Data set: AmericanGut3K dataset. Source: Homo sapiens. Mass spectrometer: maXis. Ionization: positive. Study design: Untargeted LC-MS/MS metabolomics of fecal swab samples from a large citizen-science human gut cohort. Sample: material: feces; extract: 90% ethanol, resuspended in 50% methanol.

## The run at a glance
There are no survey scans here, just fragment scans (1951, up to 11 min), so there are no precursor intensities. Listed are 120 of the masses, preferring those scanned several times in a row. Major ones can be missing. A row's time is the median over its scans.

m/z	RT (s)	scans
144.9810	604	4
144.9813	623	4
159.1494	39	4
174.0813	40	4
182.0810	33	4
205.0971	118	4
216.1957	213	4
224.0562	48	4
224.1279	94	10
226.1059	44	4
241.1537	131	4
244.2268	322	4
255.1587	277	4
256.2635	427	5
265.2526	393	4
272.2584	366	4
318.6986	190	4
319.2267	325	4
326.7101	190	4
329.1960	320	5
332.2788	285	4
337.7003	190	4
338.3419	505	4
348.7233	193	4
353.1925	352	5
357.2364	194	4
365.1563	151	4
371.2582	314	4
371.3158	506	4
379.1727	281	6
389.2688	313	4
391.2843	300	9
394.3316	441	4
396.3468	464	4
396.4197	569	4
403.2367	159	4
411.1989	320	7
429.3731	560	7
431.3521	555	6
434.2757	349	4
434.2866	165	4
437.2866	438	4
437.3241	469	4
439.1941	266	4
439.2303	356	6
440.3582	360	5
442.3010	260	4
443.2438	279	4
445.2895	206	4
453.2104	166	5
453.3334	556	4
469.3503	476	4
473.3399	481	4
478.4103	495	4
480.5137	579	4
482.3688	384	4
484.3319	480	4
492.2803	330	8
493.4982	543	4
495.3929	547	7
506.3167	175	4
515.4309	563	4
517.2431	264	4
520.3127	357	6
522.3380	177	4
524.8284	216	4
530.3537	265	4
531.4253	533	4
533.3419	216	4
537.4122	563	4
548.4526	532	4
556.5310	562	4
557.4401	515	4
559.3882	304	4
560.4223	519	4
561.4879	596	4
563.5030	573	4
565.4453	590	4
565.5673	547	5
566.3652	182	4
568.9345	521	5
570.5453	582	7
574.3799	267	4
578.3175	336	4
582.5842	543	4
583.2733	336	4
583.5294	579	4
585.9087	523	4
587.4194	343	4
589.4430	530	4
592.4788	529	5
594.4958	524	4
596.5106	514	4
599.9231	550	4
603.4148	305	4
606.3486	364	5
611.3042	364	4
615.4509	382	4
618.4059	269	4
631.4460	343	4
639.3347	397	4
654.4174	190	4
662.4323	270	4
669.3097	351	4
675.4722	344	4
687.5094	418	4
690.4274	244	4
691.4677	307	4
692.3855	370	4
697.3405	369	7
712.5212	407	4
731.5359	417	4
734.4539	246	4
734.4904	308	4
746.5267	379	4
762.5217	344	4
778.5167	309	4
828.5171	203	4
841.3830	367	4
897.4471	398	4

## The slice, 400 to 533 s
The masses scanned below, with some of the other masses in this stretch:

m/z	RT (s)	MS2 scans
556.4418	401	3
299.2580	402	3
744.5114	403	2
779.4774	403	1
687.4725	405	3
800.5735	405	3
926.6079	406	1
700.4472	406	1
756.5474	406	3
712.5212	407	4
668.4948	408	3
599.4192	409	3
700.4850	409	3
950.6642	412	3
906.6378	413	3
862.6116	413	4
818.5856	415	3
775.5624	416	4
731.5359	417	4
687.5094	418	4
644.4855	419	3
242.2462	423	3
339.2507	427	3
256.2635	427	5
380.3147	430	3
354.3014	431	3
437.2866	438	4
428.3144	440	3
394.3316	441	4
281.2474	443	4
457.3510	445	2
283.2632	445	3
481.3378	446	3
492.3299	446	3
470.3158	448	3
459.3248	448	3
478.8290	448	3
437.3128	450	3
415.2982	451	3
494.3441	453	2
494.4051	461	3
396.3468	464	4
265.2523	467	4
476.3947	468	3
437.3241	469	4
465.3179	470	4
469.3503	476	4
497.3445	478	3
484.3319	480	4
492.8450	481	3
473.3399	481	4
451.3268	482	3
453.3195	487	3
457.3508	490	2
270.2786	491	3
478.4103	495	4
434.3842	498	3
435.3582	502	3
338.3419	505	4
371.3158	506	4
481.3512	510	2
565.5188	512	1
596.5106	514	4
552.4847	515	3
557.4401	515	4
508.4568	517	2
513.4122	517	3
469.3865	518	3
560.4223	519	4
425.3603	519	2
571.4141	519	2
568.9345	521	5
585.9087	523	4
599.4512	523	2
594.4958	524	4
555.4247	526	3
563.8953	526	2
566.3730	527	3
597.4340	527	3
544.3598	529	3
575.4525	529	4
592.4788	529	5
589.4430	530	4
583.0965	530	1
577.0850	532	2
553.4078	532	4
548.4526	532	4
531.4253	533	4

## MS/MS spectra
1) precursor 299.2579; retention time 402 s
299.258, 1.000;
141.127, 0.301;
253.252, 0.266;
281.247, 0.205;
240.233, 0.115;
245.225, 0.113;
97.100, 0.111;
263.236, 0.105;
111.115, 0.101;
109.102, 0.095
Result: C18H35O3+; most likely C18H34O3 as [M+H]+. No structure assigned.
Annotated peaks:
- 109.102 = C8H13+
- 141.127 = C9H17O+
- 245.225 = C18H29+ loss of 3 H2O
- 253.252 = C17H33O+ loss of CH2O2
- 263.236 = C18H31O+ loss of 2 H2O
- 281.247 = C18H33O2+ loss of H2O
- 299.258 = C18H35O3+ (precursor)
Chance of each structure for C18H34O3 [M+H]+:
- 10-Oxooctadecanoic acid, CCCCCCCCC(=O)CCCCCCCCC(=O)O 0.26
- FA 18:1+1O, CCCCCCCCC1OC1CCCCCCCC(=O)O 0.05
- other 0.69

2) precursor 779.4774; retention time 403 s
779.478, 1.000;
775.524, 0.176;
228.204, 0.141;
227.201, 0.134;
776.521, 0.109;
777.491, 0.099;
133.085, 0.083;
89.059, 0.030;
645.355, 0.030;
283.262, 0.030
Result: By mass alone: 89.059 C4H9O2+. Possible markers: 89.059 (polyethylene glycol unit). No formula scored well. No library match.

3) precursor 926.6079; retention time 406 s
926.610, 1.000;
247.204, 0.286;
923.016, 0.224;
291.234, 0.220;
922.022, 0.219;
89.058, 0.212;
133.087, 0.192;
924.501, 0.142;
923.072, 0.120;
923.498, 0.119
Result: By mass alone: 133.087 C6H13O3+. Possible markers: 133.087 (polyethylene glycol unit). No formula scored well. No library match.

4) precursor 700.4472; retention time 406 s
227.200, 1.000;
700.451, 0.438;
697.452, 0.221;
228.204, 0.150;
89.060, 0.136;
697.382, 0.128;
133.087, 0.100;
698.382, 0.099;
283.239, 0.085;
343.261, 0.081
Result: By mass alone: 133.087 C6H13O3+, 89.060 C4H9O2+. No formula scored well. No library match.

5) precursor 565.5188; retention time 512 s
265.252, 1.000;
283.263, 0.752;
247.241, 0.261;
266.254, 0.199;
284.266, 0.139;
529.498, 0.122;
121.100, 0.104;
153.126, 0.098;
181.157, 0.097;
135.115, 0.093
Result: The ion is C36H69O4+. Class: Fatty Acyls.
Annotated peaks:
- 153.126 = C10H17O+
- 247.241 = C18H31+
- 265.252 = C18H33O+
- 283.263 = C18H35O2+
- 529.498 = C36H65O2+ loss of 2 H2O

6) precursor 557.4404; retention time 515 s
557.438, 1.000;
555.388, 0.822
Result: Best ion formula, uncertain: C30H62NaO7+. This ion alone may not settle the call.

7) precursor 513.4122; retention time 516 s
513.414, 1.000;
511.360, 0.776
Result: Best ion formula, uncertain: C28H58NaO6+. This ion alone may not settle the call.

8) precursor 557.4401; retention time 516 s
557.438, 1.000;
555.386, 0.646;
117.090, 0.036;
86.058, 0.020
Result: Best ion formula, uncertain: C30H62NaO7+. This ion alone may not settle the call.

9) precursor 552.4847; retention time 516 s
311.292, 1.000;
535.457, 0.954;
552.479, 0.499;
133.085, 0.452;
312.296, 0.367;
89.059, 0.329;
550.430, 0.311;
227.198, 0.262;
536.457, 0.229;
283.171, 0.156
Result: C30H66NO7+; most likely C30H62O7 as [M+NH4]+. No structure assigned.

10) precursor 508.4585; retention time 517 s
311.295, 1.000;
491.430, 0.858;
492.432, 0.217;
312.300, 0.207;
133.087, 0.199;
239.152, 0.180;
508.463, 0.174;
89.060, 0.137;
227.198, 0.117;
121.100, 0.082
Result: Best ion formula, uncertain: C28H62NO6+. This ion alone may not settle the call.

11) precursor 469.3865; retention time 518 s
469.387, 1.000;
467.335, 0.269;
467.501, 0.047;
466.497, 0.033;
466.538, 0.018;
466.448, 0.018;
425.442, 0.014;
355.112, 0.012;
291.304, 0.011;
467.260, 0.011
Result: Best ion formula, uncertain: C26H54NaO5+. This ion alone may not settle the call.

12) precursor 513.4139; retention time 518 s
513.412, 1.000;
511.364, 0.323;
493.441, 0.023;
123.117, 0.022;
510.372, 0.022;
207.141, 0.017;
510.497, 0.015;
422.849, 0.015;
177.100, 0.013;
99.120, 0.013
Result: Best ion formula, uncertain: C28H58NaO6+. This ion alone may not settle the call.

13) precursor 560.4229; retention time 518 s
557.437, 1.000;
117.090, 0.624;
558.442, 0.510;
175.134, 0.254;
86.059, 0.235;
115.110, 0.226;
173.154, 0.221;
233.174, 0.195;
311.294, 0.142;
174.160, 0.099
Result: By mass alone: 86.059 C4H8NO+. No formula scored well. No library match.

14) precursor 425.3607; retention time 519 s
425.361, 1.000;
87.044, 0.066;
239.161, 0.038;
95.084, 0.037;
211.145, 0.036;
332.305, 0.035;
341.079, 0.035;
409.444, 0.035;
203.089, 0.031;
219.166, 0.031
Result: Best ion formula, uncertain: C26H49O4+. A better scan would help confirm this.

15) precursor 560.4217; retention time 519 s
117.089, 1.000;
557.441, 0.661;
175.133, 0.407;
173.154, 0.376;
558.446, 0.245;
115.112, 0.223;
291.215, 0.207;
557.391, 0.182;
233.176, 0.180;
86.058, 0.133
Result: By mass alone: 173.154 C10H21O2+. No formula scored well. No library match.

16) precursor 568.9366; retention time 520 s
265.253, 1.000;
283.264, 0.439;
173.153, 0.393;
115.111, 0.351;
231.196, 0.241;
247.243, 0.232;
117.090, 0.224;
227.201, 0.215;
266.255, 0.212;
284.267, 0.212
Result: No formula scored well. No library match.

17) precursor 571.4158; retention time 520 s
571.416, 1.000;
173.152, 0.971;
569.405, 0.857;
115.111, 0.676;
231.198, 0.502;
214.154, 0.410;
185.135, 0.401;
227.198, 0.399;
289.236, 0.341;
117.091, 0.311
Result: By mass alone: 117.091 C6H13O2+. No formula scored well. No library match.

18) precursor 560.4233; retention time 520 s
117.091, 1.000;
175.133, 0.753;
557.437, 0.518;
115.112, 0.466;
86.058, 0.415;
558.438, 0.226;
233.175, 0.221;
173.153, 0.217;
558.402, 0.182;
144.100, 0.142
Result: By mass alone: 115.112 C7H15O+. No formula scored well. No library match.

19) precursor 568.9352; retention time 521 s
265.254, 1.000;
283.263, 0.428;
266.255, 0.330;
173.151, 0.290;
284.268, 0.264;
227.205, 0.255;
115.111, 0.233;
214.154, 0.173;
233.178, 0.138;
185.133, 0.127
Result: No formula scored well. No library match.

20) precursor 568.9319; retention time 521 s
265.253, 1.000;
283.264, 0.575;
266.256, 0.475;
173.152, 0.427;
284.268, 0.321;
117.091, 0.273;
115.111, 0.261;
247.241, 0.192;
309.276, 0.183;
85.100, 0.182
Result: No formula scored well. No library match.

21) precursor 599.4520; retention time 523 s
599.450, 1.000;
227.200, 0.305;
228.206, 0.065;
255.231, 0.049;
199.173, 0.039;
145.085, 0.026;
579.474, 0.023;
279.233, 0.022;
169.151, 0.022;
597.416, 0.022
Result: Best ion formula, uncertain: C32H64NaO8+. This ion alone may not settle the call.
Annotated peaks:
- 145.085 = C7H13O3+
- 227.200 = C14H27O2+
- 255.231 = C16H31O2+
- 279.233 = C18H31O2+
- 599.450 = C32H64NaO8+ (precursor)

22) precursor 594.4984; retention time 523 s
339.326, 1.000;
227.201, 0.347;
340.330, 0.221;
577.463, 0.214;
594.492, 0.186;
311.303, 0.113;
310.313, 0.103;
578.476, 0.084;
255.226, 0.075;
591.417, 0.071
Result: C32H68NO8+; most likely C32H64O8 as [M+NH4]+. No structure assigned.

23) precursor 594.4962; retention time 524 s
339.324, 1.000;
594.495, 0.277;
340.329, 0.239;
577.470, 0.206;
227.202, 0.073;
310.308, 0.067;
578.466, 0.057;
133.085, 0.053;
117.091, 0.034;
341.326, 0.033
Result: C32H68NO8+; most likely C32H64O8 as [M+NH4]+. No structure assigned. Much of the strong signal is not assigned to this ion.

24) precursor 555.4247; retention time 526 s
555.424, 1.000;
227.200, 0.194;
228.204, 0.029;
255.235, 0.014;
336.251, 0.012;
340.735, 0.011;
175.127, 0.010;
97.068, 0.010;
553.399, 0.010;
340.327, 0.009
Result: Best ion formula, uncertain: C30H60NaO7+. A better scan would help confirm this.
Annotated peaks:
- 227.200 = C14H27O2+
- 555.424 = C30H60NaO7+ (precursor)
Chance of each structure for C30H60O7 [M+Na]+:
- CCCCCCCCCCCC(=O)OCCOCCOCCOCCOCCOCCCCCCCC 0.36
- other 0.64

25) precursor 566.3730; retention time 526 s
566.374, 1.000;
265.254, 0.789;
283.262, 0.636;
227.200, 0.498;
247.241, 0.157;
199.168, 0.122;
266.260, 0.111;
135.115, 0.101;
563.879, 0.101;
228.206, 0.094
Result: No formula scored well. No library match.

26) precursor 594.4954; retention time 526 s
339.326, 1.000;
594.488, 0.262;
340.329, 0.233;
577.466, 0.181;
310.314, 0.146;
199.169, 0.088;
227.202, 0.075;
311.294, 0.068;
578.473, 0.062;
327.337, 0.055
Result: C32H68NO8+; most likely C32H64O8 as [M+NH4]+. No structure assigned. Much of the strong signal is not assigned to this ion.

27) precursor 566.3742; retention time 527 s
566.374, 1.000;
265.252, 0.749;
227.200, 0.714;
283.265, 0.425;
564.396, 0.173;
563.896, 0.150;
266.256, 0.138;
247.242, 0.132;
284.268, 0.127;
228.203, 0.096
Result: No formula scored well. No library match.

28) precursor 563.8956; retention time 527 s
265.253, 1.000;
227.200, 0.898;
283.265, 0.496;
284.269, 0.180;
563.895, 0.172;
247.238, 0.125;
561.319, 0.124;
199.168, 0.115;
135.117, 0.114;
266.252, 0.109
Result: By mass alone: 135.117 C10H15+. No formula scored well. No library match.

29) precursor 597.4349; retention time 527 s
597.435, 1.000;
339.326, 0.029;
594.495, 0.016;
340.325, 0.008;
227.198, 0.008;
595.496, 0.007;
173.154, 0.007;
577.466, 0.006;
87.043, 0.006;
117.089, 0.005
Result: Best ion formula, uncertain: C32H62NaO8+. This ion alone may not settle the call.

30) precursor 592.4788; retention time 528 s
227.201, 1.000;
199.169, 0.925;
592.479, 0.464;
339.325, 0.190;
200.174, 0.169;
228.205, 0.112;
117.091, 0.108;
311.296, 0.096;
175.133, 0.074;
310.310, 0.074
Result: Best ion formula, uncertain: C32H66NO8+. This ion alone may not settle the call.
Annotated peaks:
- 117.091 = C6H13O2+
- 175.133 = C9H19O3+
- 199.169 = C12H23O2+
- 227.201 = C14H27O2+
- 310.310 = C20H40NO+
- 339.325 = C22H43O2+
- 592.479 = C32H66NO8+ (precursor)

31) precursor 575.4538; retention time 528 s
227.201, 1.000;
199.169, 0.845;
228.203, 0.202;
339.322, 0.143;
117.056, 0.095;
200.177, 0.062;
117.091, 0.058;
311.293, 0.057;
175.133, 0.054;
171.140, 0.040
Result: [M+H]+ of C32H62O8; a weak lead is CCCCCCCCCCCC(=O)OCCOCCOCCOCCOCCOC(=O)CCCCCCCCC or something close to it. Class: Glycerolipids.
Annotated peaks:
- 117.091 = C6H13O2+
- 175.133 = C9H19O3+
- 199.169 = C12H23O2+
- 227.201 = C14H27O2+
- 311.293 = C20H39O2+

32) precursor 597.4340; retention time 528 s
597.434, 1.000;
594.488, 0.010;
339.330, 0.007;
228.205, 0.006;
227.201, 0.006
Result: Comes out with scan 31, and the two masses fit one molecule, C32H62O8, as [M+H]+ there and [M+Na]+ here. The ion is then C32H62NaO8+.

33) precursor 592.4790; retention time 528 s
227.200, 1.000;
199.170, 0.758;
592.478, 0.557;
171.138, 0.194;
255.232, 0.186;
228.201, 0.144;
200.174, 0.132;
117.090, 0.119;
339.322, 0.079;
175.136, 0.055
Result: Elutes with scan 31, and the two masses fit one molecule, C32H62O8, as [M+H]+ there and [M+NH4]+ here. So this ion is probably C32H66NO8+.
Annotated peaks:
- 117.090 = C6H13O2+
- 171.138 = C10H19O2+
- 199.170 = C12H23O2+
- 227.200 = C14H27O2+
- 255.232 = C16H31O2+
- 592.478 = C32H66NO8+ (precursor)

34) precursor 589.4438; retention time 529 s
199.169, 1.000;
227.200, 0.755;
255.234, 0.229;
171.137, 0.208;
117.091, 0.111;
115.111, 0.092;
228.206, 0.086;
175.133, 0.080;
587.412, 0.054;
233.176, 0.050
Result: Best ion formula, uncertain: C36H61O6+. A better scan would help confirm this.
Annotated peaks:
- 115.111 = C7H15O+
- 117.091 = C6H13O2+
- 171.137 = C10H19O2+
- 175.133 = C9H19O3+
- 199.169 = C12H23O2+
- 227.200 = C14H27O2+
- 233.176 = C12H25O4+

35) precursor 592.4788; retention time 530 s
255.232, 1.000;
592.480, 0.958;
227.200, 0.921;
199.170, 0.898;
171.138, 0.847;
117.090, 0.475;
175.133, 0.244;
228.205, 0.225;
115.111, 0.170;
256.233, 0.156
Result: Elutes with scan 31, and together they fit one molecule, C32H62O8, as [M+H]+ there and [M+NH4]+ here. So this ion is probably C32H66NO8+.
Annotated peaks:
- 115.111 = C7H15O+
- 117.090 = C6H13O2+
- 171.138 = C10H19O2+
- 175.133 = C9H19O3+
- 199.170 = C12H23O2+
- 227.200 = C14H27O2+
- 255.232 = C16H31O2+
- 592.480 = C32H66NO8+ (precursor)

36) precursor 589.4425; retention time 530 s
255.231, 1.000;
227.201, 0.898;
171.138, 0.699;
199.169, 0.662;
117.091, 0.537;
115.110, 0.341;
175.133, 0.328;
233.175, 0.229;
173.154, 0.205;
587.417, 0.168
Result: Best ion formula, uncertain: C36H61O6+. A better scan would help confirm this.
Annotated peaks:
- 117.091 = C6H13O2+
- 171.138 = C10H19O2+
- 173.154 = C10H21O2+
- 175.133 = C9H19O3+
- 199.169 = C12H23O2+
- 227.201 = C14H27O2+
- 233.175 = C12H25O4+
- 255.231 = C16H31O2+

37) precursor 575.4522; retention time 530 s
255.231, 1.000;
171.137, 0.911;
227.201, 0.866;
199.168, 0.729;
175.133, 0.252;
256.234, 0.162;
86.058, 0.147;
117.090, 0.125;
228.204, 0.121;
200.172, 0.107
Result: [M+H]+ of C32H62O8; a weak lead is CCCCCCCCCCCC(=O)OCCOCCOCCOCCOCCOC(=O)CCCCCCCCC or something close to it.
Annotated peaks:
- 117.090 = C6H13O2+
- 171.137 = C10H19O2+
- 175.133 = C9H19O3+
- 199.168 = C12H23O2+
- 227.201 = C14H27O2+
- 255.231 = C16H31O2+

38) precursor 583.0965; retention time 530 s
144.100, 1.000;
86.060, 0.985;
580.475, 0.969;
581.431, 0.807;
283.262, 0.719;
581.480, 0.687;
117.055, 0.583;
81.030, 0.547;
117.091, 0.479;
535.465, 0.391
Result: By mass alone: 117.055 C5H9O3+, 86.060 C4H8NO+. No formula scored well. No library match.

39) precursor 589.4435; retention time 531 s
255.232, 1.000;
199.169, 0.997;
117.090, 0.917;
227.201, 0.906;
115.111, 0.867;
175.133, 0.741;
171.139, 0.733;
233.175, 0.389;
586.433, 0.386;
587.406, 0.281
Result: Best ion formula, uncertain: C36H61O6+. A better scan would help confirm this.
Annotated peaks:
- 115.111 = C7H15O+
- 171.139 = C10H19O2+
- 175.133 = C9H19O3+
- 199.169 = C12H23O2+
- 227.201 = C14H27O2+
- 233.175 = C12H25O4+
- 255.232 = C16H31O2+

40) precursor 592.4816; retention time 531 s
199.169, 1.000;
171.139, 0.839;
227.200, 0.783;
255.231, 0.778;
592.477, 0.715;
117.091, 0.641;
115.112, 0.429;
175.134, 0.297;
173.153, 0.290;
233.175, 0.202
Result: Comes out with scan 31, and the two masses fit one molecule, C32H62O8, as [M+H]+ there and [M+NH4]+ here. Without that clue: By mass alone: 171.139 C10H19O2+, 115.112 C7H15O+. No formula scored well. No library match.

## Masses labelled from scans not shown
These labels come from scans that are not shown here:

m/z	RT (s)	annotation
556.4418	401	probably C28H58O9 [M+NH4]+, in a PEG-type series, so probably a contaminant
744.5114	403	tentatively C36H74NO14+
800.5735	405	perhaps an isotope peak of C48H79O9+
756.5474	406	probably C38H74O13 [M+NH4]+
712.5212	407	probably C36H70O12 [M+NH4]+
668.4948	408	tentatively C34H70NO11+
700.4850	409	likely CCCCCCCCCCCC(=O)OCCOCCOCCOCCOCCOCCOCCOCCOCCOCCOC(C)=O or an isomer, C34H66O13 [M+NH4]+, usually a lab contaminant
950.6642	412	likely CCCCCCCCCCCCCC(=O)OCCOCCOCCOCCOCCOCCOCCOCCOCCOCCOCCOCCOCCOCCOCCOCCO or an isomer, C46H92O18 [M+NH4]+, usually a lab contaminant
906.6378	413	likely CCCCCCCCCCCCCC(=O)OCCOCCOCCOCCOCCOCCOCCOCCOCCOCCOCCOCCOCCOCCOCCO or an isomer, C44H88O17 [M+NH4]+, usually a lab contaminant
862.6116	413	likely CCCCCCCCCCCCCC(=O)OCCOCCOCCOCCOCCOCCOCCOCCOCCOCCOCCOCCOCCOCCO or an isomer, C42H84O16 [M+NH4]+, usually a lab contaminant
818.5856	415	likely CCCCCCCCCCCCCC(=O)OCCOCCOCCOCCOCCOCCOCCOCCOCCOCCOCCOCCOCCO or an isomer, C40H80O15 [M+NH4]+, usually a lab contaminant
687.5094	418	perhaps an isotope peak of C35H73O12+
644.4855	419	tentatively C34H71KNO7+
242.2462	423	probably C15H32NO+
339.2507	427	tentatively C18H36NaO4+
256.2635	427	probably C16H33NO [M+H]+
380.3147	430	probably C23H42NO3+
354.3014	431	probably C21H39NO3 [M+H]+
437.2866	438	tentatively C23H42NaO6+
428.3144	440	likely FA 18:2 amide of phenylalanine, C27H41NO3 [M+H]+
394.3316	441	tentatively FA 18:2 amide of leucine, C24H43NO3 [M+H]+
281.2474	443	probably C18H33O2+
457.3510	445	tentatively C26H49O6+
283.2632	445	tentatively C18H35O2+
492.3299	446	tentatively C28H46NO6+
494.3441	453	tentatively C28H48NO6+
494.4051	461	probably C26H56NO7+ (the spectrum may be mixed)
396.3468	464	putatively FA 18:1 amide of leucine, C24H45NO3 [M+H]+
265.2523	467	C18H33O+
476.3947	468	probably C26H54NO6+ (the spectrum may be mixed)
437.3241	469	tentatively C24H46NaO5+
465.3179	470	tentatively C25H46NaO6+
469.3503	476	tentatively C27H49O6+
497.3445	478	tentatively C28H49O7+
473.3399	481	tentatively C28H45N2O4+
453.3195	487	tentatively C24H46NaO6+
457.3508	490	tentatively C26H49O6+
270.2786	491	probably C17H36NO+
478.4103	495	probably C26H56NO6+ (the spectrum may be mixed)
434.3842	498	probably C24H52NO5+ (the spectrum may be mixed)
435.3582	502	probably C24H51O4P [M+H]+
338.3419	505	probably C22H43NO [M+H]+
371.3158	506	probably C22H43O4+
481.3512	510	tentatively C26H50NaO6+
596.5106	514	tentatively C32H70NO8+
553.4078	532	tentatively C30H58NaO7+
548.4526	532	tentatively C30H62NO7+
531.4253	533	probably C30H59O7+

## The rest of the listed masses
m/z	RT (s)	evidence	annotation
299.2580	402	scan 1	probably C18H34O3 [M+H]+
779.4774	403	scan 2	unknown
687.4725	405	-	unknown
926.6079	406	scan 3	unknown
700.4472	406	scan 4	unknown
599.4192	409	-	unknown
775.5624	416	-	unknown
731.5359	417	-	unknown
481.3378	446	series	likely an ethoxylated polymer, in a series with steps of C2H4O
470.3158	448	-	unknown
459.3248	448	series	likely an ethoxylated polymer, in a series with steps of C2H4O
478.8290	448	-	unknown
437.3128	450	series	likely an ethoxylated polymer, in a series with steps of C2H4O
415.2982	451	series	likely an ethoxylated polymer, in a series with steps of C2H4O
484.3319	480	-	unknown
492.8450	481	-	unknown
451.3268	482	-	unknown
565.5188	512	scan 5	C36H69O4+
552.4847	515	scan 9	probably C30H62O7 [M+NH4]+
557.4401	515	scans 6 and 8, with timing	probably [M+Na]+ of the molecule that gives 552.4847 (C30H62O7)
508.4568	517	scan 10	tentatively C28H62NO6+
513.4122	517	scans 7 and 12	tentatively C28H58NaO6+
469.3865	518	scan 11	tentatively C26H54NaO5+
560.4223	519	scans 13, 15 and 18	unknown
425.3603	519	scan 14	tentatively C26H49O4+
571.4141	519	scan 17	unknown
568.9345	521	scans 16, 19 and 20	unknown
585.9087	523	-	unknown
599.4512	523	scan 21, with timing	probably [M+Na]+ of the molecule that gives 594.4958 (C32H64O8)
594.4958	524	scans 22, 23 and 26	probably C32H64O8 [M+NH4]+
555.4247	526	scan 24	tentatively C30H60NaO7+
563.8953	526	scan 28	unknown
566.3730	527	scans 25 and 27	unknown
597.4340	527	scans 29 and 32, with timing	probably [M+Na]+ of the molecule that gives 575.4525 (C32H62O8), usually a lab contaminant
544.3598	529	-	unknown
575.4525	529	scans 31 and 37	tentatively CCCCCCCCCCCC(=O)OCCOCCOCCOCCOCCOC(=O)CCCCCCCCC or an isomer, C32H62O8 [M+H]+, usually a lab contaminant
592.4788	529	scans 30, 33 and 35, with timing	probably [M+NH4]+ of the molecule that gives 575.4525 (C32H62O8), usually a lab contaminant
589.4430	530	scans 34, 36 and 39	tentatively C36H61O6+
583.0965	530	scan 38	unknown
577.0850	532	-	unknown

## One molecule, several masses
- At 515 s, 2 masses probably come from one molecule, C30H62O7: 552.4847 [M+NH4]+ and 557.4401 [M+Na]+.
- At 524 s, 2 masses probably come from one molecule, C32H64O8: 594.4958 [M+NH4]+ and 599.4512 [M+Na]+.
- At 529 s, 3 masses probably come from one molecule, tentatively CCCCCCCCCCCC(=O)OCCOCCOCCOCCOCCOC(=O)CCCCCCCCC or an isomer (C32H62O8), usually a lab contaminant: 575.4525 [M+H]+, 597.4340 [M+Na]+ and 592.4788 [M+NH4]+.